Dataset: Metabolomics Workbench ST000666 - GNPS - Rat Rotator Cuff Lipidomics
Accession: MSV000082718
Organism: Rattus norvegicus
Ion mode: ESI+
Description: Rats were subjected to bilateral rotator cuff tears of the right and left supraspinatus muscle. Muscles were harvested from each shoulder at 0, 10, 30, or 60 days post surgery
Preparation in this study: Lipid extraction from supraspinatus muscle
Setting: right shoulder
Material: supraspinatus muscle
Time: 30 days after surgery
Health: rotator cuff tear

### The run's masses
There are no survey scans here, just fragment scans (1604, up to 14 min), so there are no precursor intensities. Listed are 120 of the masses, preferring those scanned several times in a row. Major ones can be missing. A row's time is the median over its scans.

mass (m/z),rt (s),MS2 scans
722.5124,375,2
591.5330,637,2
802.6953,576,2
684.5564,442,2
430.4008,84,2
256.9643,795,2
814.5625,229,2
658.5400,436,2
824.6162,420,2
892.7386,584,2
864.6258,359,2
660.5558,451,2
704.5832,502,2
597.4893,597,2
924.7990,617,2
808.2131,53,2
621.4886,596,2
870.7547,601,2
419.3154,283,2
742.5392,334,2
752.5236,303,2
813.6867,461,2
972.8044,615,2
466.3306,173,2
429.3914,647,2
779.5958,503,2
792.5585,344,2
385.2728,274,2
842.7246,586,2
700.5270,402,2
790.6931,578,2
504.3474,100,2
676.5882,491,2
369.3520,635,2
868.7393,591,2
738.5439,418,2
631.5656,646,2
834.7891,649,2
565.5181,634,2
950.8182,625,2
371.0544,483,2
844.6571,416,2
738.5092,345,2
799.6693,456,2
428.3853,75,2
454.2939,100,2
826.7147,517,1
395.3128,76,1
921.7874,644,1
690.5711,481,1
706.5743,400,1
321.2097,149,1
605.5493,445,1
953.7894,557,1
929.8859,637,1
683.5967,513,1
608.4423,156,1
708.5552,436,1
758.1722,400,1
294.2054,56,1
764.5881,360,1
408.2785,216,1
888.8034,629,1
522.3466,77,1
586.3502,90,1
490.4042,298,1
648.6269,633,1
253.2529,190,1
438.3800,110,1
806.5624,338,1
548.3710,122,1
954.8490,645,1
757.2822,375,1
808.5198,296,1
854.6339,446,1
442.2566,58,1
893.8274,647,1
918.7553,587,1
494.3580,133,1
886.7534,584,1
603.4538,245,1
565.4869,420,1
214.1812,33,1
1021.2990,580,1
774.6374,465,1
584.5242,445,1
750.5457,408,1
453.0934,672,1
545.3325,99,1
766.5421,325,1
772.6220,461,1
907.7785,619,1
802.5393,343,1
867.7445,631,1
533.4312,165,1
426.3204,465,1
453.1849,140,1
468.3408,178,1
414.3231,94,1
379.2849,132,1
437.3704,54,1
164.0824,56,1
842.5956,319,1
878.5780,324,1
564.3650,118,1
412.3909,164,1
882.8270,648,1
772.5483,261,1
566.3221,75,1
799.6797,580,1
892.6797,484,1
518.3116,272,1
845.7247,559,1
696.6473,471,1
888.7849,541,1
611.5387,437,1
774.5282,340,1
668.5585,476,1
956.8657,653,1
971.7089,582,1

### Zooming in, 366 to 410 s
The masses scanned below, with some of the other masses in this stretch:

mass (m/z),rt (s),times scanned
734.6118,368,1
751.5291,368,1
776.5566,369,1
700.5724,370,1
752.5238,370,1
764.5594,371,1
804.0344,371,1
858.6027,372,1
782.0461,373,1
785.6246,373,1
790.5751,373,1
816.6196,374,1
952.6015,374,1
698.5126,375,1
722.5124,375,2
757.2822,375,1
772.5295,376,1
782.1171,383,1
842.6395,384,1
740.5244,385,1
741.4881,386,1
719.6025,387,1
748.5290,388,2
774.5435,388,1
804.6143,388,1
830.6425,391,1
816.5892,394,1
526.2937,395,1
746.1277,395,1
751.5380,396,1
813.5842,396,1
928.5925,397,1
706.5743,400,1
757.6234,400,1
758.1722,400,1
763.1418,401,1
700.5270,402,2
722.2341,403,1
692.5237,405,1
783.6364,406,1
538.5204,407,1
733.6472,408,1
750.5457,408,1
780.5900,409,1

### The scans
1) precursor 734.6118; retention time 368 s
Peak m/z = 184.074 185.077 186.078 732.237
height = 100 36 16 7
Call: Ion C41H85NO7P+, likely [M+H]+ of C41H84NO7P; structure open. Class: Glycerophospholipids.
Peak formulas, by exact mass:
  184.074 C5H15NO4P+

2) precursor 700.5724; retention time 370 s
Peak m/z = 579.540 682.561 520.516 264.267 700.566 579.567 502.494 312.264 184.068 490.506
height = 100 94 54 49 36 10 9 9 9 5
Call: Lipid: HexCer 18:1;O2/16:0 (C40H77NO8, [M+H]+).
Peak formulas, by exact mass:
  682.561 C40H76NO7+ loss of H2O
  700.566 C40H78NO8+ (precursor)

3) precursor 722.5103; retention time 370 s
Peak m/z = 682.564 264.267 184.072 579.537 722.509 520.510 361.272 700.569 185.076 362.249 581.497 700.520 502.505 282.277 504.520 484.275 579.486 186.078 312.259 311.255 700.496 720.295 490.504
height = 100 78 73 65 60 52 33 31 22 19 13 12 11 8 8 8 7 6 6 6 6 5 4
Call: Ion formula probably C41H73NO7P+. Class: Glycerophospholipids. This scan alone may not settle the call.
Peak formulas, by exact mass:
  264.267 C18H34N+
  361.272 C23H37O3+
  362.249 C25H32NO+
  520.510 C34H66NO2+
  579.537 C37H71O4+
  722.509 C41H73NO7P+ (precursor)

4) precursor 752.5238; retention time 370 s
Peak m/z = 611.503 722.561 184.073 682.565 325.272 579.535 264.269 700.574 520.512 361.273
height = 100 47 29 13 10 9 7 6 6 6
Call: Composition C42H75NO8P+; not identified further. Class: Glycerophospholipids.
Peak formulas, by exact mass:
  184.073 C5H15NO4P+
  264.269 C18H34N+
  325.272 C20H37O3+
  361.273 C23H37O3+
  579.535 C37H71O4+
  611.503 C40H67O4+

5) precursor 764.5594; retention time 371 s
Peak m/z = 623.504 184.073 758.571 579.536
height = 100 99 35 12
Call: Lipid: PC O-36:6 (C44H78NO7P, [M+H]+).
Peak formulas, by exact mass:
  184.073 C5H15NO4P+
  579.536 C37H71O4+

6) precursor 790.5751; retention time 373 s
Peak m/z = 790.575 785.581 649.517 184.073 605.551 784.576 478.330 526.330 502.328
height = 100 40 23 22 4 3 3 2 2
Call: ether phosphatidylcholine; PC O-38:7; C46H80NO7P; [M+H]+.
Peak formulas, by exact mass:
  184.073 C5H15NO4P+
  478.330 C24H49NO6P+
  502.328 C26H49NO6P+
  526.330 C28H49NO6P+
  605.551 C39H73O4+
  790.575 C46H81NO7P+ (precursor)

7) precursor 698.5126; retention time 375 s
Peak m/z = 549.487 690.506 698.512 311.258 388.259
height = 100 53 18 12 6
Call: Ion formula probably C39H73NO7P+. This ion alone may not settle the call.
Peak formulas, by exact mass:
  311.258 C19H35O3+
  388.259 C20H39NO4P+
  549.487 C35H65O4+
  698.512 C39H73NO7P+ (precursor)

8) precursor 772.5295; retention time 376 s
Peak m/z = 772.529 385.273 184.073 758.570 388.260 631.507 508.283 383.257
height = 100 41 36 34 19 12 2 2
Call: Composition C45H75NO7P+; not identified further.
Peak formulas, by exact mass:
  184.073 C5H15NO4P+
  388.260 C20H39NO4P+
  508.283 C27H43NO6P+
  631.507 C43H67O3+
  772.529 C45H75NO7P+ (precursor)

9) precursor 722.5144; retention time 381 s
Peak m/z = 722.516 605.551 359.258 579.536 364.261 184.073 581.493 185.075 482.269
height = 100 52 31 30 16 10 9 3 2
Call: Composition C41H73NO7P+; not identified further.
Peak formulas, by exact mass:
  184.073 C5H15NO4P+
  359.258 C23H35O3+
  482.269 C25H41NO6P+
  579.536 C37H71O4+
  581.493 C39H65O3+
  605.551 C39H73O4+
  722.516 C41H73NO7P+ (precursor)

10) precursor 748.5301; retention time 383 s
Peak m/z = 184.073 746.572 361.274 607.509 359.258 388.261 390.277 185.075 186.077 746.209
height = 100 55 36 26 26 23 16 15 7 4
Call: Ion formula probably C43H75NO7P+.
Peak formulas, by exact mass:
  184.073 C5H15NO4P+
  359.258 C23H35O3+
  361.274 C23H37O3+
  607.509 C41H67O3+

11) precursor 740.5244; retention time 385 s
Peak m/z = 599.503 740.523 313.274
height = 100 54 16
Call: PE 36:4, C41H74NO8P, [M+H]+; phosphatidylethanolamine by its class-specific fragments.
Peak formulas, by exact mass:
  313.274 C19H37O3+
  599.503 C39H67O4+
  740.523 C41H75NO8P+ (precursor)

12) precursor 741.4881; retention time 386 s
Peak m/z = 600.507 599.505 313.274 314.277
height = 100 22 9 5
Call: Ion formula probably C42H71NaO7P+. This ion alone may not settle the call.

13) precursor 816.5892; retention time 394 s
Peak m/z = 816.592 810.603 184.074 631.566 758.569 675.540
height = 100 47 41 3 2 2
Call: ether phosphatidylcholine; PC O-40:8; C48H82NO7P; [M+H]+.
Peak formulas, by exact mass:
  631.566 C41H75O4+
  816.592 C48H83NO7P+ (precursor)

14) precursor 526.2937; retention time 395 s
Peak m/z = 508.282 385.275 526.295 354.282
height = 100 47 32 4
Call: Lipid: LPE 22:6 (C27H44NO7P, [M+H]+). The chain is known only by its carbons and double bonds.
Peak formulas, by exact mass:
  385.275 C25H37O3+
  508.282 C27H43NO6P+ loss of H2O
  526.295 C27H45NO7P+ (precursor)

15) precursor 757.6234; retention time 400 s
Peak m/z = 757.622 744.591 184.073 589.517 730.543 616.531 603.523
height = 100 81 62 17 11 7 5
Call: sphingomyelin; SM 38:2;O2; C43H85N2O6P; [M+H]+.
Peak formulas, by exact mass:
  184.073 C5H15NO4P+
  603.523 C34H72N2O4P+
  757.622 C43H86N2O6P+ (precursor)

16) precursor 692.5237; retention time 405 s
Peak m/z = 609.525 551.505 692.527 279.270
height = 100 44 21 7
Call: Lipid: PE 32:0 (C37H74NO8P, [M+H]+). Only the total of carbons and double bonds is known.
Peak formulas, by exact mass:
  551.505 C35H67O4+
  692.527 C37H75NO8P+ (precursor)

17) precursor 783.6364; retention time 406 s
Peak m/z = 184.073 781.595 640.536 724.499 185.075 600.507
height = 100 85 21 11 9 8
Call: Level 3: SM 40:3;O2 | C45H87N2O6P | [M+H]+.
Peak formulas, by exact mass:
  184.073 C5H15NO4P+

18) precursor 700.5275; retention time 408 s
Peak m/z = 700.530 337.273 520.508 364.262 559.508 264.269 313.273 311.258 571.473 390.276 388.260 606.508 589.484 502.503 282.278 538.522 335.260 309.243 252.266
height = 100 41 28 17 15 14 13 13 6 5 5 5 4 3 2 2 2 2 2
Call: Probably PE O-34:3, C39H74NO7P, as [M+H]+.
Peak formulas, by exact mass:
  264.269 C18H34N+
  282.278 C18H36NO+
  309.243 C19H33O3+
  311.258 C19H35O3+
  313.273 C19H37O3+
  337.273 C21H37O3+
  388.260 C20H39NO4P+
  390.276 C20H41NO4P+
  520.508 C34H66NO2+
  538.522 C34H68NO3+
  559.508 C37H67O3+
  571.473 C37H63O4+
  700.530 C39H75NO7P+ (precursor)

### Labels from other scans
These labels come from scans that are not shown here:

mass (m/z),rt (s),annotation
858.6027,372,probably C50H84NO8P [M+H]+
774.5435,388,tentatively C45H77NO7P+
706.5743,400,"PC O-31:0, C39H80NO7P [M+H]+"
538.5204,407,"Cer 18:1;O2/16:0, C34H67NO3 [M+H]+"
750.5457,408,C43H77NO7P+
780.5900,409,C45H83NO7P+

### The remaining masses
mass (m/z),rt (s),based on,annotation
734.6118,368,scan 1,probably C41H84NO7P [M+H]+
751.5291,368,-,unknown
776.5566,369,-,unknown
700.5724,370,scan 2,"HexCer 18:1;O2/16:0, C40H77NO8 [M+H]+"
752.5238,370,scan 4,C42H75NO8P+
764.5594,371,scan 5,"PC O-36:6, C44H78NO7P [M+H]+"
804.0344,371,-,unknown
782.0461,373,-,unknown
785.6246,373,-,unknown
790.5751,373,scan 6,"PC O-38:7, C46H80NO7P [M+H]+"
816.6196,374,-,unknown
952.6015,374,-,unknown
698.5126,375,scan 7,tentatively C39H73NO7P+
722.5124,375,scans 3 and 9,tentatively C41H73NO7P+
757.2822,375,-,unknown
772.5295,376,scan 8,C45H75NO7P+
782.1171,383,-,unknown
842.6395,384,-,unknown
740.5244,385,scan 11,"PE 36:4, C41H74NO8P [M+H]+"
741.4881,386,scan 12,tentatively C42H71NaO7P+
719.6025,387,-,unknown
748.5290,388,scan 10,tentatively C43H75NO7P+
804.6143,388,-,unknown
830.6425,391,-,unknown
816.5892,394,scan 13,"PC O-40:8, C48H82NO7P [M+H]+"
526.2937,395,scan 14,"LPE 22:6, C27H44NO7P [M+H]+"
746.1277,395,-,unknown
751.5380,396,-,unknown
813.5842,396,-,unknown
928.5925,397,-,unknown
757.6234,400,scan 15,"SM 38:2;O2, C43H85N2O6P [M+H]+"
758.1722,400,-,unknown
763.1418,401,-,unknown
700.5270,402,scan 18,"likely PE O-34:3, C39H74NO7P [M+H]+"
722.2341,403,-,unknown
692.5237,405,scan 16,"PE 32:0, C37H74NO8P [M+H]+"
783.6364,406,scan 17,"SM 40:3;O2, C45H87N2O6P [M+H]+"
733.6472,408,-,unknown